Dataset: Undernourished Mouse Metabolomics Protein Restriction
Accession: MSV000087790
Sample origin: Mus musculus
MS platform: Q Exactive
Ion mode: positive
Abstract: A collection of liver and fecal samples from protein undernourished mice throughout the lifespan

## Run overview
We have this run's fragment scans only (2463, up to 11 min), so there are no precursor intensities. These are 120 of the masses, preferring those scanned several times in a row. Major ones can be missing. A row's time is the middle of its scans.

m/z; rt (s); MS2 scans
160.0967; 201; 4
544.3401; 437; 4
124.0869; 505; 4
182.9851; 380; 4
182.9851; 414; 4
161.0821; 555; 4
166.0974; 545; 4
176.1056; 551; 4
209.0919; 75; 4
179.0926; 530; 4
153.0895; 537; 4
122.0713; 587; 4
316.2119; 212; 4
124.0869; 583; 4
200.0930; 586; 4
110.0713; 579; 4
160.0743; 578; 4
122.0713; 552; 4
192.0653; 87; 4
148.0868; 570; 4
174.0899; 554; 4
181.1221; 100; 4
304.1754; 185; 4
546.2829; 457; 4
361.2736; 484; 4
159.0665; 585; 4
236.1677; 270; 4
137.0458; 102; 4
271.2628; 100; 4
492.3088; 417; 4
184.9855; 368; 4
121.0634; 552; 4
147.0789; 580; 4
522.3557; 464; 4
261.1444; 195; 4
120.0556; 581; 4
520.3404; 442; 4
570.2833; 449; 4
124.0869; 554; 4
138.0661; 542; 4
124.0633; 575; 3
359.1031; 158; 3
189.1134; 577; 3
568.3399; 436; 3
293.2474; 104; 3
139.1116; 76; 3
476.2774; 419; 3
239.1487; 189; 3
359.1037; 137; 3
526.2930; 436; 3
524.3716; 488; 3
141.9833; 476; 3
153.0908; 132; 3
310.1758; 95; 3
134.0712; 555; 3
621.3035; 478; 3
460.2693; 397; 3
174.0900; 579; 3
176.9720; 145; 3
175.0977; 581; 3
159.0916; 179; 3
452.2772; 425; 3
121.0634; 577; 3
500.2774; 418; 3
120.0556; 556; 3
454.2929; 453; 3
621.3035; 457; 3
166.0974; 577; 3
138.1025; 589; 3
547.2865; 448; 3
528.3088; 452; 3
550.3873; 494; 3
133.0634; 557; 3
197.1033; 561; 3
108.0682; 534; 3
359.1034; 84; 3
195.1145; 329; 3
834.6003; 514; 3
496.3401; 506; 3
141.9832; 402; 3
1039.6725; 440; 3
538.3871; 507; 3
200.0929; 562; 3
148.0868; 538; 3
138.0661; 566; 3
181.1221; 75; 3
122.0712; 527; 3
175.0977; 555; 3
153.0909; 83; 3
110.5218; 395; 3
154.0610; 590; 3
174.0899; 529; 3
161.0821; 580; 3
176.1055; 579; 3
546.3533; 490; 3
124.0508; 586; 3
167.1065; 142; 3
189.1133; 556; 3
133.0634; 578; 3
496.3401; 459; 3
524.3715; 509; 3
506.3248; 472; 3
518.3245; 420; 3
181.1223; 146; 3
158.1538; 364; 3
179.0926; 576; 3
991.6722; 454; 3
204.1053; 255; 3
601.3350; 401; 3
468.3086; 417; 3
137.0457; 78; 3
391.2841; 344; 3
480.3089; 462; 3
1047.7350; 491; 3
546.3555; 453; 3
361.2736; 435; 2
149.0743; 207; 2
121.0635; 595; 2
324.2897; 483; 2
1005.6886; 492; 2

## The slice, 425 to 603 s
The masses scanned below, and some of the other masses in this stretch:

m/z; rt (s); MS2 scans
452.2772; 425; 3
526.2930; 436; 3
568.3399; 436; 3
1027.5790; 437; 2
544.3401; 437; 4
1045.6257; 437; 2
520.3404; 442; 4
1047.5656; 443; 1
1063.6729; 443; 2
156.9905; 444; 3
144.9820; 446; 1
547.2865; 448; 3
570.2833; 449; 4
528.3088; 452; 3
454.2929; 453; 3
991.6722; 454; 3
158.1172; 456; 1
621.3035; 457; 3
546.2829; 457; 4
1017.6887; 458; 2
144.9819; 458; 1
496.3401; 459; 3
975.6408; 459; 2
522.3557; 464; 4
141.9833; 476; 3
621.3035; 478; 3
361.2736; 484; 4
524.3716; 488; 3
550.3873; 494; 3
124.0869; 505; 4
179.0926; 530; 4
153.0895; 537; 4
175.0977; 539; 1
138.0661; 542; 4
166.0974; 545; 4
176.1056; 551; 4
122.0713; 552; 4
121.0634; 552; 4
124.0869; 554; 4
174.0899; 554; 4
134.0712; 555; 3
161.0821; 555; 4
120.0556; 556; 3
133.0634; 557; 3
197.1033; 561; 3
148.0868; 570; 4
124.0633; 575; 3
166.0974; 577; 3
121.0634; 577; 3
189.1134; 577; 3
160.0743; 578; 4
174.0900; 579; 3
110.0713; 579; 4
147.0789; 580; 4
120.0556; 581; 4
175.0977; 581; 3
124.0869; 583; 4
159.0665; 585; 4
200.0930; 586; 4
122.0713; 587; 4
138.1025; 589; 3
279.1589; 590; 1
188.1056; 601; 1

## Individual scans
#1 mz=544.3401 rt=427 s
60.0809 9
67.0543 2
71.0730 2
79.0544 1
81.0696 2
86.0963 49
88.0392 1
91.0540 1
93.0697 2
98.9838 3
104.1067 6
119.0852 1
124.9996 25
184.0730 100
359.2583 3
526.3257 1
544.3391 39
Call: Fragments are those of a lysophosphatidylcholine. Mass fits LPC 20:4, C28H50NO7P, as [M+H]+.
Peaks: 60.0809: C3H10N+; 86.0963: C5H12N+; 104.1067: C5H14NO+; 124.9996: C2H6O4P+; 184.0730: C5H15NO4P+; 544.3391: C28H51NO7P+ precursor

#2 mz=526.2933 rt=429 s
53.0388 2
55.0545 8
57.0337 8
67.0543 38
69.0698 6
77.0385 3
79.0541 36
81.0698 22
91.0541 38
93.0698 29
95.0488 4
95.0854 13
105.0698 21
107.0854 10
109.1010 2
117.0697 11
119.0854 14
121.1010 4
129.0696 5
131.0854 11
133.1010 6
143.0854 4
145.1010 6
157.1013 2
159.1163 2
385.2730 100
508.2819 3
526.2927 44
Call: [M+H]+ of LPE 22:6, C27H44NO7P (rule-based lipid annotation).
Peaks: 55.0545: C4H7+; 57.0337: C3H5O+; 67.0543: C5H7+; 69.0698: C5H9+; 79.0541: C6H7+; 81.0698: C6H9+; 91.0541: C7H7+; 93.0698: C7H9+; 95.0854: C7H11+; 105.0698: C8H9+; 107.0854: C8H11+; 117.0697: C9H9+; 119.0854: C9H11+; 129.0696: C10H9+; 131.0854: C10H11+; 133.1010: C10H13+; 143.0854: C11H11+; 145.1010: C11H13+; 385.2730: C25H37O3+ loss of C2H8NO4P; 526.2927: C27H45NO7P+ precursor

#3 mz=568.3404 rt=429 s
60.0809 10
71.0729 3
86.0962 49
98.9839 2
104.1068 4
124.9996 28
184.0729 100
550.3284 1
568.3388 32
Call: LPC 22:6, C30H50NO7P, [M+H]+; lysophosphatidylcholine by its class-specific fragments. The chain is known only by its carbons and double bonds.
Peaks: 60.0809: C3H10N+; 86.0962: C5H12N+; 104.1068: C5H14NO+; 124.9996: C2H6O4P+; 184.0729: C5H15NO4P+; 568.3388: C30H51NO7P+ precursor

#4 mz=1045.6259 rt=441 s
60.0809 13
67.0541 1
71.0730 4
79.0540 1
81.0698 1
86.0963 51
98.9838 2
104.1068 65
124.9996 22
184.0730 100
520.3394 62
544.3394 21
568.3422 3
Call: Fragments with one fitting formula: 104.1068 C5H14NO+, 86.0963 C5H12N+, 60.0809 C3H10N+.

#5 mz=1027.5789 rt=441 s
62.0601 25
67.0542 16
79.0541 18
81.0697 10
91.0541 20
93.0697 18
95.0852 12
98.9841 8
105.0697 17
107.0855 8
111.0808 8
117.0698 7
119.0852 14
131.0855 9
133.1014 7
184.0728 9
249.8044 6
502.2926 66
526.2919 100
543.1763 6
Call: Fragments with one fitting formula: 133.1014 C10H13+, 131.0855 C10H11+, 119.0852 C9H11+, 117.0698 C9H9+, 107.0855 C8H11+, 105.0697 C8H9+, 95.0852 C7H11+, 93.0697 C7H9+, 91.0541 C7H7+, 81.0697 C6H9+, 79.0541 C6H7+, 67.0542 C5H7+, 62.0601 C2H8NO+.

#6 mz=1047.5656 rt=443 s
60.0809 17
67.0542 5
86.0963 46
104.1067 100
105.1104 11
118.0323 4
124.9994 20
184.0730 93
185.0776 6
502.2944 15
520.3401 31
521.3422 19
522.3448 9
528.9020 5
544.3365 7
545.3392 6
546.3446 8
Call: Fragments with one fitting formula: 104.1067 C5H14NO+, 86.0963 C5H12N+, 60.0809 C3H10N+.

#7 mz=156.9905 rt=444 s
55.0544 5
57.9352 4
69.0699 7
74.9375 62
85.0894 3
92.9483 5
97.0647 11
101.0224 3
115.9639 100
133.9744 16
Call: Reads as inorganic or metal-containing ion. Estimated probability 0.80.

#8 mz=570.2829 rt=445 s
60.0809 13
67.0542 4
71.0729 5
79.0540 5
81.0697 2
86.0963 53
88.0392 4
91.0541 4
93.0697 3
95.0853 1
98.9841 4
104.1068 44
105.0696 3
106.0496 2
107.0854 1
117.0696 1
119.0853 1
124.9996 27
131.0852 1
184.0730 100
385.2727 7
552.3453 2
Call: Tentatively the lipid LPS 22:6 (C28H44NO9P, [M+H]+). This scan alone may not settle the call. Estimated probability 0.58.
Peaks: 60.0809: C3H10N+; 67.0542: C5H7+; 79.0540: C6H7+; 86.0963: C5H12N+; 91.0541: C7H7+; 104.1068: C5H14NO+; 124.9996: C2H6O4P+; 184.0730: C5H15NO4P+; 385.2727: C25H37O3+ loss of C3H8NO6P

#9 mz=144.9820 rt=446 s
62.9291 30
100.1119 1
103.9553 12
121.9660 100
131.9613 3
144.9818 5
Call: Reads as inorganic or metal-containing ion. Estimated probability 0.80.

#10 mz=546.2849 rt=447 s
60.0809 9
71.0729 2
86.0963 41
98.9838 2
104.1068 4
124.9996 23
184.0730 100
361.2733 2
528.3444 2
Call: Fragments with one fitting formula: 86.0963 C5H12N+, 60.0809 C3H10N+.

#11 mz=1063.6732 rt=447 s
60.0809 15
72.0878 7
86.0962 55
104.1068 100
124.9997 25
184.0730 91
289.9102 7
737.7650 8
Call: Fragments with one fitting formula: 104.1068 C5H14NO+, 86.0962 C5H12N+, 60.0809 C3H10N+.

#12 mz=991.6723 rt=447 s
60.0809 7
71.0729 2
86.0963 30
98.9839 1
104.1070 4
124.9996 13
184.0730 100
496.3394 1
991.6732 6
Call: Best ion formula, uncertain: C48H101N2O14P2+. Estimated probability 0.73.
Peaks: 60.0809: C3H10N+; 86.0963: C5H12N+; 124.9996: C2H6O4P+; 184.0730: C5H15NO4P+; 991.6732: C48H101N2O14P2+ precursor

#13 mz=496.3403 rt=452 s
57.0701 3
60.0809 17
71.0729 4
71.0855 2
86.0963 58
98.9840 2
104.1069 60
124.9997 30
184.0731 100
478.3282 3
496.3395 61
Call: Fragments are those of a lysophosphatidylcholine. Mass fits LPC 16:0, C24H50NO7P, as [M+H]+.
Peaks: 60.0809: C3H10N+; 86.0963: C5H12N+; 104.1069: C5H14NO+; 124.9997: C2H6O4P+; 184.0731: C5H15NO4P+; 496.3395: C24H51NO7P+ precursor

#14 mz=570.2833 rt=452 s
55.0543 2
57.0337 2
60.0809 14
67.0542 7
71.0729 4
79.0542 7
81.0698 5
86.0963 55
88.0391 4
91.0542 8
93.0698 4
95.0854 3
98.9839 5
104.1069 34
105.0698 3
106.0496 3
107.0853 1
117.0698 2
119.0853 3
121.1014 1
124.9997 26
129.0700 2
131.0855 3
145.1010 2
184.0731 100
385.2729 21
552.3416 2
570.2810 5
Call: Tentatively the lipid LPS 22:6 (C28H44NO9P, [M+H]+). This scan alone may not settle the call. Estimated probability 0.58.
Peaks: 60.0809: C3H10N+; 67.0542: C5H7+; 79.0542: C6H7+; 81.0698: C6H9+; 86.0963: C5H12N+; 91.0542: C7H7+; 93.0698: C7H9+; 98.9839: H4O4P+; 104.1069: C5H14NO+; 124.9997: C2H6O4P+; 184.0731: C5H15NO4P+; 385.2729: C25H37O3+ loss of C3H8NO6P; 570.2810: C28H45NO9P+ precursor

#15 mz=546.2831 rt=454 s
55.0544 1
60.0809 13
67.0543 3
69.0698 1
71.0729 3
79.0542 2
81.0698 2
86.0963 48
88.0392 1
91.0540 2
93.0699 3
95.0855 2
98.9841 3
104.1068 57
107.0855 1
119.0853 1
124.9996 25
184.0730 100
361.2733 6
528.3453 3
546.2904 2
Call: Tentatively the lipid LPS 20:4 (C26H44NO9P, [M+H]+). This scan alone may not settle the call. Estimated probability 0.52.
Peaks: 60.0809: C3H10N+; 86.0963: C5H12N+; 104.1068: C5H14NO+; 124.9996: C2H6O4P+; 184.0730: C5H15NO4P+; 361.2733: C23H37O3+ loss of C3H8NO6P

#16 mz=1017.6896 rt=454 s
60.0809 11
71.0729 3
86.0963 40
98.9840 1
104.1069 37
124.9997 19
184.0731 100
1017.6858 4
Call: Fragments with one fitting formula: 104.1069 C5H14NO+, 86.0963 C5H12N+, 60.0809 C3H10N+.

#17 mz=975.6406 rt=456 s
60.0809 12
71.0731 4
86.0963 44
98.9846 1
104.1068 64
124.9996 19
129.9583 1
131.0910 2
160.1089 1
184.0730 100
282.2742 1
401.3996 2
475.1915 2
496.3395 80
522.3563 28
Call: Fragments with one fitting formula: 104.1068 C5H14NO+, 86.0963 C5H12N+, 60.0809 C3H10N+.

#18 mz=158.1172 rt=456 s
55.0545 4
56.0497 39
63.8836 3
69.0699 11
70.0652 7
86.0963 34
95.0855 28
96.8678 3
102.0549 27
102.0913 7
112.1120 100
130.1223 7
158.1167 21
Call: Likely formula C8H15NO2 ([M+H]+, ion C8H16NO2+). Estimated probability 0.86.
Chance of each structure for C8H15NO2 [M+H]+: 2-(ethenylamino)-4-methylpentanoic acid, C=CNC(CC(C)C)C(=O)O (13%); 2-methyl-4-(2-methylpropyl)-1,3-oxazolidin-5-one, CC(C)CC1NC(C)OC1=O (4%); not listed (83%)
Peaks: 55.0545: C4H7+ loss of C4H9NO2; 56.0497: C3H6N+ loss of C5H10O2; 69.0699: C5H9+ loss of C3H7NO2; 70.0652: C4H8N+ loss of C4H8O2; 86.0963: C5H12N+ loss of C3H4O2; 95.0855: C7H11+ loss of CH5NO2; 102.0549: C4H8NO2+ loss of C4H8; 102.0913: C5H12NO+ loss of C3H4O; 112.1120: C7H14N+ loss of CH2O2; 130.1223: C7H16NO+ loss of CO; 158.1167: C8H16NO2+ precursor

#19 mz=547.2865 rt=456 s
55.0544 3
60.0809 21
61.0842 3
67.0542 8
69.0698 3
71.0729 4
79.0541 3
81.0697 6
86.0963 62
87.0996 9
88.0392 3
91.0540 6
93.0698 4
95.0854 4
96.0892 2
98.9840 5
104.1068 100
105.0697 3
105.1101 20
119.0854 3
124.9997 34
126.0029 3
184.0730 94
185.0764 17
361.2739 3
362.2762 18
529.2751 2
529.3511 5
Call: Tentatively the lipid LPS 20:4 (C26H44NO9P, [M+H]+). What was isolated is the M+1 isotope of that ion. Estimated probability 0.54.

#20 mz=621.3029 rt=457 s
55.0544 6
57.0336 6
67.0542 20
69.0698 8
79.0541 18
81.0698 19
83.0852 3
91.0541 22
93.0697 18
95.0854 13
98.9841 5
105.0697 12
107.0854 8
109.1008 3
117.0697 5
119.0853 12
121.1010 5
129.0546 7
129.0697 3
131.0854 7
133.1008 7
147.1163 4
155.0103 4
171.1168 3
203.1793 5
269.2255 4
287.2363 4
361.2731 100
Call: Tentatively the lipid LPI 20:4 (C29H49O12P, [M+H]+). Estimated probability 0.55.
Peaks: 55.0544: C4H7+; 57.0336: C3H5O+; 67.0542: C5H7+; 69.0698: C5H9+; 79.0541: C6H7+; 81.0698: C6H9+; 91.0541: C7H7+; 93.0697: C7H9+; 95.0854: C7H11+; 98.9841: H4O4P+; 105.0697: C8H9+; 107.0854: C8H11+; 117.0697: C9H9+; 119.0853: C9H11+; 121.1010: C9H13+; 129.0546: C6H9O3+; 131.0854: C10H11+; 133.1008: C10H13+; 203.1793: C15H23+; 269.2255: C20H29+; 287.2363: C20H31O+; 361.2731: C23H37O3+

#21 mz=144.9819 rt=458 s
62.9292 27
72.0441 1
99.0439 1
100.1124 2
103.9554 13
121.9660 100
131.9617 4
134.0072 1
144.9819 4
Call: Reads as inorganic or metal-containing ion. Estimated probability 0.80.

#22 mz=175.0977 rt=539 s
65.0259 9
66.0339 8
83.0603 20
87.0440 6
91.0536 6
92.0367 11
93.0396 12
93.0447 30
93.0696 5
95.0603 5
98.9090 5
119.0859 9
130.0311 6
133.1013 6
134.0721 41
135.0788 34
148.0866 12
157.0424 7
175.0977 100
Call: The ion is C9H11N4+. Estimated probability 0.99.
Peaks: 65.0259: C4H3N+•; 66.0339: C4H4N+ loss of C5H7N3; 83.0603: C4H7N2+ loss of C5H4N2; 91.0536: C7H7+ loss of C2H4N4; 92.0367: C5H4N2+•; 93.0447: C5H5N2+ loss of C4H6N2; 93.0696: C7H9+ loss of C2H2N4; 95.0603: C5H7N2+ loss of C4H4N2; 135.0788: C7H9N3+•; 148.0866: C8H10N3+ loss of HCN; 175.0977: C9H11N4+ precursor

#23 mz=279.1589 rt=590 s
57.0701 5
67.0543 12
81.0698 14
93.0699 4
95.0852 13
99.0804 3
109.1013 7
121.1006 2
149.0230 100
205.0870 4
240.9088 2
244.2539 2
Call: [M+H]+ of C16H22O4; a weak lead is Dibutyl phthalate, CCCCOC(=O)c1ccccc1C(=O)OCCCC or something close to it. Estimated probability 0.65.
Peaks: 57.0701: C4H9+; 67.0543: C5H7+; 81.0698: C6H9+ loss of C10H14O4; 93.0699: C7H9+ loss of C9H14O4; 95.0852: C7H11+ loss of C9H12O4; 109.1013: C8H13+ loss of C8H10O4; 149.0230: C8H5O3+ loss of C8H18O

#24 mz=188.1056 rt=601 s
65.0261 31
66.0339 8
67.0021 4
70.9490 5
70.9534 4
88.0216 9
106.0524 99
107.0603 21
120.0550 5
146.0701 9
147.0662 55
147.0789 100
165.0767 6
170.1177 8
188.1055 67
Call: Fragments with one fitting formula: 147.0662 C7H7N4+, 120.0550 C6H6N3+, 66.0339 C4H4N+.

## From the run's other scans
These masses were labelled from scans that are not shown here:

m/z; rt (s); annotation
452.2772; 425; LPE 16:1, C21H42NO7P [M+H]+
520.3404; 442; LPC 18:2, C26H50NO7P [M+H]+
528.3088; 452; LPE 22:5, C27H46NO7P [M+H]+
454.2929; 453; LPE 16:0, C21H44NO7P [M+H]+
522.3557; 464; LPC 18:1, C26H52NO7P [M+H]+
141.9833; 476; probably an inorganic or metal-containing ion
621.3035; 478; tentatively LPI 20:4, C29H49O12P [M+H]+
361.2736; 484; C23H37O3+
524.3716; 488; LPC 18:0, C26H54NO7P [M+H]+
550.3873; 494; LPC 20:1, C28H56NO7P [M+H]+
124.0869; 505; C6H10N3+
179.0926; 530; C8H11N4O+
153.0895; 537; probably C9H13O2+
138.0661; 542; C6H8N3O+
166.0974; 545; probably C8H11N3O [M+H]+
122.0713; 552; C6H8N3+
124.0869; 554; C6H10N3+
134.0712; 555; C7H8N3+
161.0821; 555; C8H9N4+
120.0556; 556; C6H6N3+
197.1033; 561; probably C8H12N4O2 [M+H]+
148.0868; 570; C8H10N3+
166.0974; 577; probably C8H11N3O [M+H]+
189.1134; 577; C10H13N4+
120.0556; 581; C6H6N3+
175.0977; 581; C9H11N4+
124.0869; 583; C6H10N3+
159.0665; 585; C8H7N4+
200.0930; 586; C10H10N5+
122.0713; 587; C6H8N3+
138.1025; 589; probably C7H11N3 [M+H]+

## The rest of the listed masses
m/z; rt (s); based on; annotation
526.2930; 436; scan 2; LPE 22:6, C27H44NO7P [M+H]+
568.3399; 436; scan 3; LPC 22:6, C30H50NO7P [M+H]+
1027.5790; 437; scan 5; unlabelled
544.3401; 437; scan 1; LPC 20:4, C28H50NO7P [M+H]+
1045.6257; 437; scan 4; unlabelled
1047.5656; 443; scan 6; unlabelled
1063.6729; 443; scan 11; unlabelled
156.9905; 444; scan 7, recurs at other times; probably an inorganic or metal-containing ion (perhaps background, or a peak's tail)
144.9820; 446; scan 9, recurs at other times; probably an inorganic or metal-containing ion (perhaps background, or a peak's tail)
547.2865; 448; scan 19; perhaps an isotope peak of C26H45NO9P+
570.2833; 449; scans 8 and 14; tentatively LPS 22:6, C28H44NO9P [M+H]+
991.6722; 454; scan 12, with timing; probably [2M+H]+ of the molecule that gives 496.3401 (LPC 16:0)
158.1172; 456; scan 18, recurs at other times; probably C8H15NO2 [M+H]+ (perhaps background, or a peak's tail)
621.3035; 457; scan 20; tentatively LPI 20:4, C29H49O12P [M+H]+
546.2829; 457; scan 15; tentatively LPS 20:4, C26H44NO9P [M+H]+
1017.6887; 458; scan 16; unlabelled
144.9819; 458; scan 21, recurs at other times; probably an inorganic or metal-containing ion (perhaps background, or a peak's tail)
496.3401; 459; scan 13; LPC 16:0, C24H50NO7P [M+H]+
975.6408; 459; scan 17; unlabelled
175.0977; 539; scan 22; C9H11N4+
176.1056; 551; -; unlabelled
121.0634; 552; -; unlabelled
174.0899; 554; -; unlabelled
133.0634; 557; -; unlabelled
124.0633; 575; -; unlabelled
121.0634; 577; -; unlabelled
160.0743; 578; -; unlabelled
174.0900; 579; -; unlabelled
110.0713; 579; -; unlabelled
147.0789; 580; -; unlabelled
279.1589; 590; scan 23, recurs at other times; tentatively Dibutyl phthalate or an isomer, C16H22O4 [M+H]+, usually a lab contaminant (perhaps background, or a peak's tail)
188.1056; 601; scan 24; unlabelled

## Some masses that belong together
- At 459 s, 2 masses probably come from one molecule, LPC 16:0 (C24H50NO7P): 496.3401 [M+H]+ and 991.6722 [2M+H]+.